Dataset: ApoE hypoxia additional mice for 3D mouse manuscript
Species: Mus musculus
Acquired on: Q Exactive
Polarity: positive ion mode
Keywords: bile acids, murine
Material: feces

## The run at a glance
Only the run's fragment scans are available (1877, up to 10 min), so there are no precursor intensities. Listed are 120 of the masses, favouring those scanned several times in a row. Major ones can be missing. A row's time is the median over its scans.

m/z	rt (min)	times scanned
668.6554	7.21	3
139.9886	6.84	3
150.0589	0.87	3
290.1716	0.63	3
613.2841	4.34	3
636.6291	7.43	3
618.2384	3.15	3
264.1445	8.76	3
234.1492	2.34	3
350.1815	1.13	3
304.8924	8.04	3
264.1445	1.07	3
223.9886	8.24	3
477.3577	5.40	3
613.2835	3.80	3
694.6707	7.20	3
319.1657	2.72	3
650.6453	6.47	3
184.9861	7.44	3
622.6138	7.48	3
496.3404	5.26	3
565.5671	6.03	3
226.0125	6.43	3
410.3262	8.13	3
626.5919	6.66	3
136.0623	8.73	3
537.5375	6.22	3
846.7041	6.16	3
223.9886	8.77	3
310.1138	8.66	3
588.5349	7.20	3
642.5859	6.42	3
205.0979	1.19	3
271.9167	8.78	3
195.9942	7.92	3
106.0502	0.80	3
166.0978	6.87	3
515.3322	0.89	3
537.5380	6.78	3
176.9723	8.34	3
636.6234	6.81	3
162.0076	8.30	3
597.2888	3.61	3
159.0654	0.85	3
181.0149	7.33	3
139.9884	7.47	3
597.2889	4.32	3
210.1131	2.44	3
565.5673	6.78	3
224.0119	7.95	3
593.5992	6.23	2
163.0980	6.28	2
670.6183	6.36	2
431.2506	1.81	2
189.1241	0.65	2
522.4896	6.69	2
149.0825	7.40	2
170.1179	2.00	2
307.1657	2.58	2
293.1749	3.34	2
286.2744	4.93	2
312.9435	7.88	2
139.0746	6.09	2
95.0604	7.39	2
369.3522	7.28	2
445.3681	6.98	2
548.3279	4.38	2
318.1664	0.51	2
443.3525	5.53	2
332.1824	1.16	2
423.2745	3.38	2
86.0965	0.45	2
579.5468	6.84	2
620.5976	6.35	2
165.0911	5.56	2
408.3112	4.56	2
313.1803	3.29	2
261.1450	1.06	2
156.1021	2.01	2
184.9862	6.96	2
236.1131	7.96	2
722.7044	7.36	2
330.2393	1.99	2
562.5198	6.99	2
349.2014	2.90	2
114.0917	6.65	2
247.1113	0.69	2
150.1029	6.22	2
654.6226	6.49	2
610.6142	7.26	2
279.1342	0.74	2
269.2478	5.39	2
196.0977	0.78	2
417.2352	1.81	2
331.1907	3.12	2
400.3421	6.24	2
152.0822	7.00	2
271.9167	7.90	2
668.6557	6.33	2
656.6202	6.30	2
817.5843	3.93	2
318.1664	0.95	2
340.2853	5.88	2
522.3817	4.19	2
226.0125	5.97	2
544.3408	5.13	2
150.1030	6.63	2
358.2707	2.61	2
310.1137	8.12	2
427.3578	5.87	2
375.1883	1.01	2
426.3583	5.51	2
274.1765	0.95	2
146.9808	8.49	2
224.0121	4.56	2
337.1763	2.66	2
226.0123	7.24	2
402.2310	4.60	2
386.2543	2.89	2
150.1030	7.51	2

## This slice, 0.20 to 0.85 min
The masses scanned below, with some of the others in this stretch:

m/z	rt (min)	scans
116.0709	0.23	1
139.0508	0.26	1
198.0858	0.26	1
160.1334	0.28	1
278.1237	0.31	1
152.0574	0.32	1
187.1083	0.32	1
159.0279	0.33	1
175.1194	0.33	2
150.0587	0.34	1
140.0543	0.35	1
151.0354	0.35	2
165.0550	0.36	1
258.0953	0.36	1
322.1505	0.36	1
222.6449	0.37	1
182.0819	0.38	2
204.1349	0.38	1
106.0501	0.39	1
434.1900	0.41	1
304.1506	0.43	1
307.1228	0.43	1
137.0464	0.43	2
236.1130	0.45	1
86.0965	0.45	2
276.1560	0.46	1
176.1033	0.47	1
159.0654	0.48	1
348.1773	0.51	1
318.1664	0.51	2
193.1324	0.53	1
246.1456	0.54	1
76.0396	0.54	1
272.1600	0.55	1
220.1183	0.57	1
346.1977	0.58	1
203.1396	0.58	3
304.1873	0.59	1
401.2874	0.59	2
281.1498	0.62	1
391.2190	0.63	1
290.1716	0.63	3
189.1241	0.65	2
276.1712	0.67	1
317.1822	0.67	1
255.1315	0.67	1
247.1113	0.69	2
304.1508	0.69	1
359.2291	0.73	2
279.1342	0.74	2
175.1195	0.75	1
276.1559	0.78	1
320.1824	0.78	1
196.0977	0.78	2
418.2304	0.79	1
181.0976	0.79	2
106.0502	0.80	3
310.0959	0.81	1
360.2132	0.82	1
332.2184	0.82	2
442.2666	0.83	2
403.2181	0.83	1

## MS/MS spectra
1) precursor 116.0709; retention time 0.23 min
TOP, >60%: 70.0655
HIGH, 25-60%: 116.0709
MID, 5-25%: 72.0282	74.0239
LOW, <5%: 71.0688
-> The ion is C5H10NO2+. May be an in-source fragment. Estimated probability 1.00.
Annotated peaks: 70.0655 C4H8N+; 74.0239 C2H4NO2+; 116.0709 precursor

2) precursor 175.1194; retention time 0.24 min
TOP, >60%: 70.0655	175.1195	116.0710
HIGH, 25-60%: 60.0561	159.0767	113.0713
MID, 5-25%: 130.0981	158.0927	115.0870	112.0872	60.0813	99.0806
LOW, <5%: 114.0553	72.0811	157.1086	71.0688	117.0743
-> [M+H]+ of Arginine (C6H14N4O2); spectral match. N=C(N)NCCCC(N)C(=O)O.
Annotated peaks: 70.0655 C4H8N+; 72.0811 C4H10N+; 112.0872 C5H10N3+; 113.0713 C5H9N2O+; 115.0870 C5H11N2O+; 116.0710 C5H10NO2+; 130.0981 C5H12N3O+; 157.1086 C6H13N4O+; 158.0927 C6H12N3O2+; 175.1195 precursor

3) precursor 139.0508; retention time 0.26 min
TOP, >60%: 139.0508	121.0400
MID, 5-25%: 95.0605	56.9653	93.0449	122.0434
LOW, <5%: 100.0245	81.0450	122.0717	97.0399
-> C6H6N2O2, seen as [M+H]+. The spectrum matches Urocanic acid, O=C(O)C=Cc1c[nH]cn1 (MSI level 2).
Annotated peaks: 93.0449 C5H5N2+; 95.0605 C5H7N2+; 97.0399 C4H5N2O+; 121.0400 C6H5N2O+; 139.0508 precursor

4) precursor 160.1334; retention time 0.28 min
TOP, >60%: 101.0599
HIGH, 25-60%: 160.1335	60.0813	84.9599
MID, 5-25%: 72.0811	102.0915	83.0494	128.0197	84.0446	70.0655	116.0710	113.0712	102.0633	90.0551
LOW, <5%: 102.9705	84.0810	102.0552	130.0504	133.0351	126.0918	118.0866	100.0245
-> The ion is C8H18NO2+. Estimated probability 1.00.
Annotated peaks: 60.0813 C3H10N+; 70.0655 C4H8N+; 72.0811 C4H10N+; 83.0494 C5H7O+; 84.0446 C4H6NO+; 84.0810 C5H10N+; 90.0551 C3H8NO2+; 101.0599 C5H9O2+; 102.0915 C5H12NO+; 116.0710 C5H10NO2+; 160.1335 precursor

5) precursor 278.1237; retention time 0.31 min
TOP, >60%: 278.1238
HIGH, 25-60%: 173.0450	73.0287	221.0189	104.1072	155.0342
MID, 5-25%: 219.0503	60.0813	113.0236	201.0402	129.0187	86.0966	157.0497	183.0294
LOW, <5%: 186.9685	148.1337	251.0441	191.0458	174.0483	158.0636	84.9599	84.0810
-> The ion is C11H20NO7+. Estimated probability 0.91.
Annotated peaks: 60.0813 C3H10N+; 73.0287 C3H5O2+; 84.0810 C5H10N+; 86.0966 C5H12N+; 104.1072 C5H14NO+; 113.0236 C5H5O3+; 129.0187 C5H5O4+; 148.1337 C7H18NO2+; 157.0497 C7H9O4+; 173.0450 C7H9O5+; 183.0294 C8H7O5+; 201.0402 C8H9O6+; 219.0503 C8H11O7+; 278.1238 precursor

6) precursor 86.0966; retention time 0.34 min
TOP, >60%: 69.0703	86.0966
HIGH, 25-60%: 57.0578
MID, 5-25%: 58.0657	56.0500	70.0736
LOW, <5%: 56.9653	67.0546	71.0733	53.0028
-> The ion is C5H12N+. May be an in-source fragment. Estimated probability 1.00.
Annotated peaks: 56.0500 C3H6N+; 58.0657 C3H8N+; 69.0703 C5H9+; 86.0966 precursor

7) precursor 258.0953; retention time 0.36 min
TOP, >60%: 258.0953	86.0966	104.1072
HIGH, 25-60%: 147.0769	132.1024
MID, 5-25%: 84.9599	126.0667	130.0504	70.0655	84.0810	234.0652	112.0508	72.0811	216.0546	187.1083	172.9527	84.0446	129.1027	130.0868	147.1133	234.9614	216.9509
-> The ion is C9H17NNaO6+. This ion alone may not settle the call. Estimated probability 0.93.
Annotated peaks: 70.0655 C4H8N+; 72.0811 C4H10N+; 84.0446 C4H6NO+; 84.0810 C5H10N+; 86.0966 C5H12N+; 104.1072 C5H14NO+; 130.0504 C5H8NO3+; 130.0868 C6H12NO2+; 132.1024 C6H14NO2+; 258.0953 precursor

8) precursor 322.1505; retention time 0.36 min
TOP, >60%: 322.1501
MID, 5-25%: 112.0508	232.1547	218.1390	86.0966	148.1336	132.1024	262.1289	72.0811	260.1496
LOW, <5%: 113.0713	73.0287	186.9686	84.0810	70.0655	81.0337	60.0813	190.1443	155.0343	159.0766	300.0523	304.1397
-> The ion is C13H24NO8+. Estimated probability 0.98.
Annotated peaks: 60.0813 C3H10N+; 70.0655 C4H8N+; 72.0811 C4H10N+; 73.0287 C3H5O2+; 81.0337 C5H5O+; 84.0810 C5H10N+; 86.0966 C5H12N+; 132.1024 C6H14NO2+; 148.1336 C7H18NO2+; 155.0343 C7H7O4+; 190.1443 C9H20NO3+; 218.1390 C10H20NO4+; 232.1547 C11H22NO4+; 260.1496 C12H22NO5+; 262.1289 C11H20NO6+; 304.1397 C13H22NO7+; 322.1501 precursor
Candidates for C13H24NO8 [M]+, with the chance of each: C[N+](C)(C)CCOCCOC(=O)CC(O)(CC(=O)O)C(=O)O (in silico) 22%; C[N+](C)(C)CCOCCOC(=O)C(O)(CC(=O)O)CC(=O)O (in silico) 3%; none of these 75%

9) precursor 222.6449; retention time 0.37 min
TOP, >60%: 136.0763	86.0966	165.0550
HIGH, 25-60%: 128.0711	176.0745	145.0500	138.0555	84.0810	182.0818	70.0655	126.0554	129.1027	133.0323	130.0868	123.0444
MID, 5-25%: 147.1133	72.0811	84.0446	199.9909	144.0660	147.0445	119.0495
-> Unassigned.

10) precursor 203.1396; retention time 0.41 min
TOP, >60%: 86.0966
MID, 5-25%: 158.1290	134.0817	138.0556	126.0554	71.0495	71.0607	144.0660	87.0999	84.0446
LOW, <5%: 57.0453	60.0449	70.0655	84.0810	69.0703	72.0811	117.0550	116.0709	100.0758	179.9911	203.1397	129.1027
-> C9H19N2O3+; most likely C9H18N2O3 as [M+H]+. No structure assigned. Estimated probability 0.97.
Annotated peaks: 57.0453 C2H5N2+; 60.0449 C2H6NO+; 70.0655 C4H8N+; 71.0495 C4H7O+; 71.0607 C3H7N2+; 84.0446 C4H6NO+; 86.0966 C5H12N+; 126.0554 C6H8NO2+; 134.0817 C5H12NO3+; 144.0660 C6H10NO3+; 203.1397 precursor

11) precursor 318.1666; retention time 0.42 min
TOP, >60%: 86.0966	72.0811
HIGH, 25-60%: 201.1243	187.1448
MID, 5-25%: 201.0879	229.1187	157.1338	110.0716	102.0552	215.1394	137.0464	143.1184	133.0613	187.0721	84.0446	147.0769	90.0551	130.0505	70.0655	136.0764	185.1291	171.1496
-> C13H24N3O6+; most likely C13H23N3O6 as [M+H]+. No structure assigned. Estimated probability 0.98.
Annotated peaks: 70.0655 C4H8N+; 72.0811 C4H10N+; 84.0446 C4H6NO+; 86.0966 C5H12N+; 90.0551 C3H8NO2+; 102.0552 C4H8NO2+; 110.0716 C5H8N3+; 130.0505 C5H8NO3+; 133.0613 C4H9N2O3+; 136.0764 C8H10NO+; 143.1184 C7H15N2O+; 147.0769 C5H11N2O3+; 157.1338 C8H17N2O+; 171.1496 C9H19N2O+; 185.1291 C9H17N2O2+; 187.0721 C7H11N2O4+; 187.1448 C9H19N2O2+; 201.0879 C8H13N2O4+; 201.1243 C9H17N2O3+; 215.1394 C10H19N2O3+; 229.1187 C10H17N2O4+

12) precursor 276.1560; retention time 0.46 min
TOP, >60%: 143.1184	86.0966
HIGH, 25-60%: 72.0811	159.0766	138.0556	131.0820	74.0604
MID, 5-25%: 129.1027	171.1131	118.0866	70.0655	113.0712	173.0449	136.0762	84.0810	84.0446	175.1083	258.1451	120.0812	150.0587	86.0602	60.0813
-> C11H22N3O5+; most likely C11H21N3O5 as [M+H]+. No structure assigned. Estimated probability 0.98.
Annotated peaks: 60.0813 C3H10N+; 70.0655 C4H8N+; 72.0811 C4H10N+; 74.0604 C3H8NO+; 84.0446 C4H6NO+; 84.0810 C5H10N+; 86.0602 C4H8NO+; 86.0966 C5H12N+; 113.0712 C5H9N2O+; 118.0866 C5H12NO2+; 120.0812 C8H10N+; 129.1027 C6H13N2O+; 131.0820 C5H11N2O2+; 136.0762 C8H10NO+; 138.0556 C7H8NO2+; 143.1184 C7H15N2O+; 159.0766 C6H11N2O3+; 171.1131 C8H15N2O2+; 173.0449 C7H9O5+; 175.1083 C7H15N2O3+; 258.1451 C11H20N3O4+

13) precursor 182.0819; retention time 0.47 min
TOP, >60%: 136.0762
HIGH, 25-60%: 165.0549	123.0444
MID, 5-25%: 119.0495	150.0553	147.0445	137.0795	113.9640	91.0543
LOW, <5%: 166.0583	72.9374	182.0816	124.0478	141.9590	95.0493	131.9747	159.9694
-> [M+H]+ of Tyrosine (C9H11NO3); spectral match. NC(Cc1ccc(O)cc1)C(=O)O.
Annotated peaks: 91.0543 C7H7+; 95.0493 C6H7O+; 119.0495 C8H7O+; 123.0444 C7H7O2+; 136.0762 C8H10NO+; 147.0445 C9H7O2+; 165.0549 C9H9O3+; 182.0816 precursor

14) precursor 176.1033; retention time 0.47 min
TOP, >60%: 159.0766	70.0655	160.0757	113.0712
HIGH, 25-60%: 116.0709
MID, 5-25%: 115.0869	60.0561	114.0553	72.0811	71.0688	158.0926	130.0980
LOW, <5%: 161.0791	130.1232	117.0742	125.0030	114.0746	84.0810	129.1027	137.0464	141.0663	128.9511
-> [M+H]+, C6H13N3O3, NC(=O)NCCCC(N)C(=O)O, Citrulline [level 2].
Annotated peaks: 70.0655 C4H8N+; 113.0712 C5H9N2O+; 114.0553 C5H8NO2+; 115.0869 C5H11N2O+; 116.0709 C5H10NO2+; 130.0980 C5H12N3O+; 141.0663 C6H9N2O2+; 159.0766 C6H11N2O3+

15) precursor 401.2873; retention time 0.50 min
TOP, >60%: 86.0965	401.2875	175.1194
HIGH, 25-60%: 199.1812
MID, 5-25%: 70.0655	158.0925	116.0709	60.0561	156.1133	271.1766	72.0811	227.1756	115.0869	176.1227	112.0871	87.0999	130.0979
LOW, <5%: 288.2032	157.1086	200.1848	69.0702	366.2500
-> [M+H]+ of C18H36N6O4: isoleucylleucylarginine, CCC(C)C(N)C(=O)NC(CC(C)C)C(=O)NC(CCCN=C(N)N)C(=O)O, or an isomer much like it. Estimated probability 0.97.
Annotated peaks: 70.0655 C4H8N+; 72.0811 C4H10N+; 86.0965 C5H12N+; 112.0871 C5H10N3+; 115.0869 C5H11N2O+; 116.0709 C5H10NO2+; 130.0979 C5H12N3O+; 156.1133 C7H14N3O+; 158.0925 C6H12N3O2+; 175.1194 C6H15N4O2+; 199.1812 C11H23N2O+; 227.1756 C12H23N2O2+; 271.1766 C12H23N4O3+; 401.2875 precursor

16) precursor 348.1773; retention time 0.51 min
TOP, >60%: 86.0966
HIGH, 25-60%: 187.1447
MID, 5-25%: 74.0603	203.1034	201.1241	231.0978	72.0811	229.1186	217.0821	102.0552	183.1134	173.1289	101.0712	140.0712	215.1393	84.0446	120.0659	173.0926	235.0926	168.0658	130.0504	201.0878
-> C14H26N3O7+; most likely C14H25N3O7 as [M+H]+. No structure assigned. Estimated probability 0.94.
Annotated peaks: 72.0811 C4H10N+; 74.0603 C3H8NO+; 84.0446 C4H6NO+; 86.0966 C5H12N+; 101.0712 C4H9N2O+; 102.0552 C4H8NO2+; 120.0659 C4H10NO3+; 130.0504 C5H8NO3+; 140.0712 C7H10NO2+; 168.0658 C8H10NO3+; 173.0926 C7H13N2O3+; 173.1289 C8H17N2O2+; 183.1134 C9H15N2O2+; 187.1447 C9H19N2O2+; 201.0878 C8H13N2O4+; 201.1241 C9H17N2O3+; 203.1034 C8H15N2O4+; 215.1393 C10H19N2O3+; 217.0821 C8H13N2O5+; 229.1186 C10H17N2O4+; 231.0978 C9H15N2O5+; 235.0926 C8H15N2O6+

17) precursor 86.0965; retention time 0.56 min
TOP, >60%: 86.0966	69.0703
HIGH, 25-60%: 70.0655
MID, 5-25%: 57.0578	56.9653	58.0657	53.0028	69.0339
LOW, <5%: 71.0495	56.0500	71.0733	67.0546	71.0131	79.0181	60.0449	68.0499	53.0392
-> The ion is C5H12N+. May be an in-source fragment. Estimated probability 1.00.
Annotated peaks: 56.0500 C3H6N+; 58.0657 C3H8N+; 69.0703 C5H9+; 70.0655 C4H8N+; 86.0966 precursor

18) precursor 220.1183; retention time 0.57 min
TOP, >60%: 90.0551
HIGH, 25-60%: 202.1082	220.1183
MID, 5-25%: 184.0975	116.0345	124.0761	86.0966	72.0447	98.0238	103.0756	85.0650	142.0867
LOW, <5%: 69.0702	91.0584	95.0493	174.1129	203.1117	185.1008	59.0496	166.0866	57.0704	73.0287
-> [M+H]+ of pantothenic acid (C9H17NO5); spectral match. CC(C)(CO)C(O)C(=O)NCCC(=O)O.
Annotated peaks: 57.0704 C4H9+; 59.0496 C3H7O+; 69.0702 C5H9+; 72.0447 C3H6NO+; 73.0287 C3H5O2+; 85.0650 C5H9O+; 86.0966 C5H12N+; 90.0551 C3H8NO2+; 95.0493 C6H7O+; 98.0238 C4H4NO2+; 103.0756 C5H11O2+; 116.0345 C4H6NO3+; 124.0761 C7H10NO+; 142.0867 C7H12NO2+; 166.0866 C9H12NO2+; 174.1129 C8H16NO3+; 184.0975 C9H14NO3+; 202.1082 C9H16NO4+; 220.1183 precursor

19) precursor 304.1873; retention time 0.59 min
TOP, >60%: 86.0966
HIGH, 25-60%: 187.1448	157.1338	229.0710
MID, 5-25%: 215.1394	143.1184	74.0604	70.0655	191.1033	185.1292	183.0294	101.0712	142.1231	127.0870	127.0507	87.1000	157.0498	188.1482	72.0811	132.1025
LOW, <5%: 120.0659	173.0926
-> C13H26N3O5+; most likely C13H25N3O5 as [M+H]+. No structure assigned. Estimated probability 0.97.
Annotated peaks: 70.0655 C4H8N+; 72.0811 C4H10N+; 74.0604 C3H8NO+; 86.0966 C5H12N+; 101.0712 C4H9N2O+; 120.0659 C4H10NO3+; 127.0507 C5H7N2O2+; 127.0870 C6H11N2O+; 132.1025 C6H14NO2+; 142.1231 C8H16NO+; 143.1184 C7H15N2O+; 157.0498 C7H9O4+; 157.1338 C8H17N2O+; 173.0926 C7H13N2O3+; 185.1292 C9H17N2O2+; 187.1448 C9H19N2O2+; 191.1033 C7H15N2O4+; 215.1394 C10H19N2O3+
Candidates for C13H25N3O5 [M+H]+, with the chance of each: Ile-Ala-Thr, CCC(C)C(N)C(=O)NC(C)C(=O)NC(C(=O)O)C(C)O 24%; Leu-Ala-Thr, CC(C)CC(N)C(=O)NC(C)C(=O)NC(C(=O)O)C(C)O 6%; none of these 70%

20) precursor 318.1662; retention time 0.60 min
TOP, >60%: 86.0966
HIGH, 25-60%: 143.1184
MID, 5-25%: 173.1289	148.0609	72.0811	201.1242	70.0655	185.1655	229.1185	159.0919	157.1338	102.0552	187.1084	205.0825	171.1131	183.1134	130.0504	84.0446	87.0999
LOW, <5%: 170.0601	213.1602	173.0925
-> C13H24N3O6+; most likely C13H23N3O6 as [M+H]+. No structure assigned. Estimated probability 0.98.
Annotated peaks: 70.0655 C4H8N+; 72.0811 C4H10N+; 84.0446 C4H6NO+; 86.0966 C5H12N+; 102.0552 C4H8NO2+; 130.0504 C5H8NO3+; 143.1184 C7H15N2O+; 148.0609 C5H10NO4+; 157.1338 C8H17N2O+; 159.0919 C10H11N2+; 170.0601 C11H8NO+; 171.1131 C8H15N2O2+; 173.1289 C8H17N2O2+; 183.1134 C9H15N2O2+; 185.1655 C10H21N2O+; 187.1084 C8H15N2O3+; 201.1242 C9H17N2O3+; 205.0825 C7H13N2O5+; 213.1602 C11H21N2O2+; 229.1185 C10H17N2O4+

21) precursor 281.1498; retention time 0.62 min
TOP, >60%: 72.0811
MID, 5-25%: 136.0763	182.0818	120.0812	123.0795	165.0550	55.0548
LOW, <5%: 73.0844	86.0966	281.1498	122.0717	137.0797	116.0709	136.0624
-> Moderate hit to Val-Tyr, CC(C)C(N)C(=O)NC(Cc1ccc(O)cc1)C(=O)O; C14H20N2O4 as [M+H]+. The formula is firmer than the structure.
Annotated peaks: 55.0548 C4H7+; 72.0811 C4H10N+; 136.0763 C8H10NO+; 165.0550 C9H9O3+; 182.0818 C9H12NO3+; 281.1498 precursor

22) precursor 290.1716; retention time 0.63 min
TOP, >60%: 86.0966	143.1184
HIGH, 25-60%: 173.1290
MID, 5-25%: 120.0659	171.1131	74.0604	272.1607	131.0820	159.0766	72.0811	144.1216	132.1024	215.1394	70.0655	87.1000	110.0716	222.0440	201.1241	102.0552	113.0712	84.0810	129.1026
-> C12H24N3O5+; most likely C12H23N3O5 as [M+H]+. No structure assigned. Estimated probability 0.95.
Annotated peaks: 70.0655 C4H8N+; 72.0811 C4H10N+; 74.0604 C3H8NO+; 84.0810 C5H10N+; 86.0966 C5H12N+; 102.0552 C4H8NO2+; 110.0716 C5H8N3+; 113.0712 C5H9N2O+; 120.0659 C4H10NO3+; 129.1026 C6H13N2O+; 131.0820 C5H11N2O2+; 132.1024 C6H14NO2+; 143.1184 C7H15N2O+; 159.0766 C6H11N2O3+; 171.1131 C8H15N2O2+; 173.1290 C8H17N2O2+; 201.1241 C9H17N2O3+; 215.1394 C10H19N2O3+; 272.1607 C12H22N3O4+
Candidates for C12H23N3O5 [M+H]+, with the chance of each: Leu-Ser-Ala, CC(C)CC(N)C(=O)NC(CO)C(=O)NC(C)C(=O)O 8%; Ser-Leu-Ala, CC(C)CC(NC(=O)C(N)CO)C(=O)NC(C)C(=O)O 7%; Gly-Leu-Thr, CC(C)CC(NC(=O)CN)C(=O)NC(C(=O)O)C(C)O 6%; none of these 79%

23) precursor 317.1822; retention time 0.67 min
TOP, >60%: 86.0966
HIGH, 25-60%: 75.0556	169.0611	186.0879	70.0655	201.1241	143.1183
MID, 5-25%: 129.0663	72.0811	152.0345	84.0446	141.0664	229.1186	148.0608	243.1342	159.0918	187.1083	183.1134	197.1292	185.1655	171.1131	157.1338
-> C13H25N4O5+; most likely C13H24N4O5 as [M+H]+. No structure assigned. Estimated probability 1.00.
Annotated peaks: 70.0655 C4H8N+; 72.0811 C4H10N+; 75.0556 C2H7N2O+; 84.0446 C4H6NO+; 86.0966 C5H12N+; 129.0663 C5H9N2O2+; 141.0664 C6H9N2O2+; 143.1183 C7H15N2O+; 148.0608 C5H10NO4+; 152.0345 C7H6NO3+; 157.1338 C8H17N2O+; 159.0918 C10H11N2+; 169.0611 C7H9N2O3+; 171.1131 C8H15N2O2+; 183.1134 C9H15N2O2+; 185.1655 C10H21N2O+; 186.0879 C7H12N3O3+; 187.1083 C8H15N2O3+; 197.1292 C10H17N2O2+; 201.1241 C9H17N2O3+; 229.1186 C10H17N2O4+; 243.1342 C11H19N2O4+

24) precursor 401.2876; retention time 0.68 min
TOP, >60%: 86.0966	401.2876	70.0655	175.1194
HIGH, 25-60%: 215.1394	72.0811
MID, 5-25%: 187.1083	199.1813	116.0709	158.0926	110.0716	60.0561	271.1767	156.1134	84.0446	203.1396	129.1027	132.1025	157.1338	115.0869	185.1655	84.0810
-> C18H37N6O4+; most likely C18H36N6O4 as [M+H]+. No structure assigned. Estimated probability 0.96.
Annotated peaks: 70.0655 C4H8N+; 72.0811 C4H10N+; 84.0446 C4H6NO+; 84.0810 C5H10N+; 86.0966 C5H12N+; 110.0716 C5H8N3+; 115.0869 C5H11N2O+; 116.0709 C5H10NO2+; 129.1027 C6H13N2O+; 132.1025 C6H14NO2+; 156.1134 C7H14N3O+; 157.1338 C8H17N2O+; 158.0926 C6H12N3O2+; 175.1194 C6H15N4O2+; 185.1655 C10H21N2O+; 187.1083 C8H15N2O3+; 199.1813 C11H23N2O+; 203.1396 C9H19N2O3+; 215.1394 C10H19N2O3+; 271.1767 C12H23N4O3+; 401.2876 precursor
Candidates for C18H36N6O4 [M+H]+, with the chance of each: leucylleucylarginine, CC(C)CC(N)C(=O)NC(CC(C)C)C(=O)NC(CCCN=C(N)N)C(=O)O 13%; leucylisoleucylarginine, CCC(C)C(NC(=O)C(N)CC(C)C)C(=O)NC(CCCN=C(N)N)C(=O)O 5%; none of these 82%

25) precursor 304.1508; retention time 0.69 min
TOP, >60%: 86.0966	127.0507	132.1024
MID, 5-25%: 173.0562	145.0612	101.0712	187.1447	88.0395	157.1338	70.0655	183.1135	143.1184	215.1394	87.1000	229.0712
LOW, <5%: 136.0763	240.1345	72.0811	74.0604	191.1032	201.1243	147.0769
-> C12H22N3O6+; most likely C12H21N3O6 as [M+H]+. No structure assigned. Estimated probability 0.98.
Annotated peaks: 70.0655 C4H8N+; 72.0811 C4H10N+; 74.0604 C3H8NO+; 86.0966 C5H12N+; 88.0395 C3H6NO2+; 101.0712 C4H9N2O+; 127.0507 C5H7N2O2+; 132.1024 C6H14NO2+; 136.0763 C8H10NO+; 143.1184 C7H15N2O+; 145.0612 C5H9N2O3+; 147.0769 C5H11N2O3+; 157.1338 C8H17N2O+; 173.0562 C6H9N2O4+; 183.1135 C9H15N2O2+; 187.1447 C9H19N2O2+; 191.1032 C7H15N2O4+; 201.1243 C9H17N2O3+; 215.1394 C10H19N2O3+; 229.0712 C10H13O6+; 240.1345 C11H18N3O3+
Candidates for C12H21N3O6 [M+H]+, with the chance of each: Gly-Asp-Leu, CC(C)CC(NC(=O)C(CC(=O)O)NC(=O)CN)C(=O)O 11%; Gly-Asp-Ile, CCC(C)C(NC(=O)C(CC(=O)O)NC(=O)CN)C(=O)O 11%; none of these 78%

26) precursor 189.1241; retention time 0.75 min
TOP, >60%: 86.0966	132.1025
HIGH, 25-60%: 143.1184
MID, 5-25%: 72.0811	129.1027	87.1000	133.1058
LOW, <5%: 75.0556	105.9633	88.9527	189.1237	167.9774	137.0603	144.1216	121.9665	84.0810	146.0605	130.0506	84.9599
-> The ion is C8H17N2O3+. Estimated probability 1.00. Class: Carboxylic acids and derivatives.
Annotated peaks: 72.0811 C4H10N+; 75.0556 C2H7N2O+; 86.0966 C5H12N+; 129.1027 C6H13N2O+; 132.1025 C6H14NO2+; 143.1184 C7H15N2O+; 189.1237 precursor

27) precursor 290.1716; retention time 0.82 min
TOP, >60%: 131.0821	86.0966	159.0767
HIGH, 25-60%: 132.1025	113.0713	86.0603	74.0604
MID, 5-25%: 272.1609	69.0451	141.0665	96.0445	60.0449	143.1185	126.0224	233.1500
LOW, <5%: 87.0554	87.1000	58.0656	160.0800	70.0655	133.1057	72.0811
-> C12H24N3O5+; most likely C12H23N3O5 as [M+H]+. No structure assigned. Estimated probability 0.99. Class: Carboxylic acids and derivatives.
Annotated peaks: 58.0656 C3H8N+; 60.0449 C2H6NO+; 69.0451 C3H5N2+; 74.0604 C3H8NO+; 86.0603 C4H8NO+; 86.0966 C5H12N+; 87.0554 C3H7N2O+; 96.0445 C5H6NO+; 113.0713 C5H9N2O+; 131.0821 C5H11N2O2+; 132.1025 C6H14NO2+; 141.0665 C6H9N2O2+; 143.1185 C7H15N2O+; 159.0767 C6H11N2O3+; 233.1500 C10H21N2O4+; 272.1609 C12H22N3O4+
Candidates for C12H23N3O5 [M+H]+, with the chance of each: Gly-Thr-Leu, CC(C)CC(NC(=O)C(NC(=O)CN)C(C)O)C(=O)O 12%; Ser-Ala-Leu, CC(C)CC(NC(=O)C(C)NC(=O)C(N)CO)C(=O)O 3%; none of these 85%

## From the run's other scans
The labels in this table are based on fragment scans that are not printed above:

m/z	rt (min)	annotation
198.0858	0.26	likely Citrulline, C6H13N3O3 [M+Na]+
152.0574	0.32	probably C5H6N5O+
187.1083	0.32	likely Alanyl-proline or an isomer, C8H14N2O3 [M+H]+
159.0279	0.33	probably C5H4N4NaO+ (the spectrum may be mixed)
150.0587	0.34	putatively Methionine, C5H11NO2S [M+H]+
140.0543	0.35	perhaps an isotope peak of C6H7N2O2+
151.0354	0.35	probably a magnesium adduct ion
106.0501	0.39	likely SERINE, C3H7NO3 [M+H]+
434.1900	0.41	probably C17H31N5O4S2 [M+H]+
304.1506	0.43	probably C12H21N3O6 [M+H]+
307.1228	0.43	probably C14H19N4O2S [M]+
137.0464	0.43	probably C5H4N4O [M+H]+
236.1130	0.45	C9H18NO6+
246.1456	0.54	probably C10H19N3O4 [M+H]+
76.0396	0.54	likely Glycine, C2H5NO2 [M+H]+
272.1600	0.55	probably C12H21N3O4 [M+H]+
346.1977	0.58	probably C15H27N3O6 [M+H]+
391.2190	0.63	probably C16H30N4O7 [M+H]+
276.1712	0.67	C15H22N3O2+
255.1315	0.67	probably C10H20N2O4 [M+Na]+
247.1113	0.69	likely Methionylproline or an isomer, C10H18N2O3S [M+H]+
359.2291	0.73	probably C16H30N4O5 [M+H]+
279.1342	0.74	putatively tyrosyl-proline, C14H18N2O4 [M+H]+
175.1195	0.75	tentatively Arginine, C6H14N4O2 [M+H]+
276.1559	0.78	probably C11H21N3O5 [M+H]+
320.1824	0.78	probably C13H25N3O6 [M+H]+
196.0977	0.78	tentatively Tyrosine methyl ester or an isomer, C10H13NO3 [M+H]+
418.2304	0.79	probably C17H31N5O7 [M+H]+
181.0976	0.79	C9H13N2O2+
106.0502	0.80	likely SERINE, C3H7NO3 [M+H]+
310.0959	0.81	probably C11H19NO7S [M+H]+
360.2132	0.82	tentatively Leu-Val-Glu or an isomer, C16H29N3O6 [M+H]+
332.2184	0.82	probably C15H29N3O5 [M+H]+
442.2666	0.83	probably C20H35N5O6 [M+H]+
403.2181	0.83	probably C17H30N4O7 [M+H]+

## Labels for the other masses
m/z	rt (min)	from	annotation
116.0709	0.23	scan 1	C5H10NO2+
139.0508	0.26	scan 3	putatively Urocanic acid, C6H6N2O2 [M+H]+
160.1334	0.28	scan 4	C8H18NO2+
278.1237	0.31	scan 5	C11H20NO7+
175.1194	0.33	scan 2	putatively Arginine, C6H14N4O2 [M+H]+
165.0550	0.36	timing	probably [M+H-NH3]+ of the molecule that gives 182.0819 (putatively Tyrosine)
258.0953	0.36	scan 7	probably C9H17NNaO6+
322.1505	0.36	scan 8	C13H24NO8+
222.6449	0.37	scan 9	unknown
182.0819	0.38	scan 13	putatively Tyrosine, C9H11NO3 [M+H]+
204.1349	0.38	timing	probably [M+NH4]+ of the molecule that gives 187.1083 (likely Alanyl-proline or an isomer)
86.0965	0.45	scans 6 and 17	C5H12N+
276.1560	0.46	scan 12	probably C11H21N3O5 [M+H]+
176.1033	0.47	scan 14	putatively Citrulline, C6H13N3O3 [M+H]+
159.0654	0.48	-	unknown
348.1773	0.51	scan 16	probably C14H25N3O7 [M+H]+
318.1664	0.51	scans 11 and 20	probably C13H23N3O6 [M+H]+
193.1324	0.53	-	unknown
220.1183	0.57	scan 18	putatively pantothenic acid, C9H17NO5 [M+H]+
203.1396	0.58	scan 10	probably C9H18N2O3 [M+H]+
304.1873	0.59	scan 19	probably C13H25N3O5 [M+H]+
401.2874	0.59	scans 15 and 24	isoleucylleucylarginine or an isomer, C18H36N6O4 [M+H]+
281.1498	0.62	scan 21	tentatively Val-Tyr or an isomer, C14H20N2O4 [M+H]+
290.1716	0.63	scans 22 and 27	probably C12H23N3O5 [M+H]+
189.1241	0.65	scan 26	C8H17N2O3+
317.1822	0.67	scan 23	probably C13H24N4O5 [M+H]+
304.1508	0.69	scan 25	probably C12H21N3O6 [M+H]+

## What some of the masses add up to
- At 0.32 min, 2 masses probably come from one molecule, likely Alanyl-proline or an isomer (C8H14N2O3): 187.1083 [M+H]+ and 204.1349 [M+NH4]+.
- At 0.38 min, 2 masses probably come from one molecule, putatively Tyrosine (C9H11NO3): 182.0819 [M+H]+ and 165.0550 [M+H-NH3]+.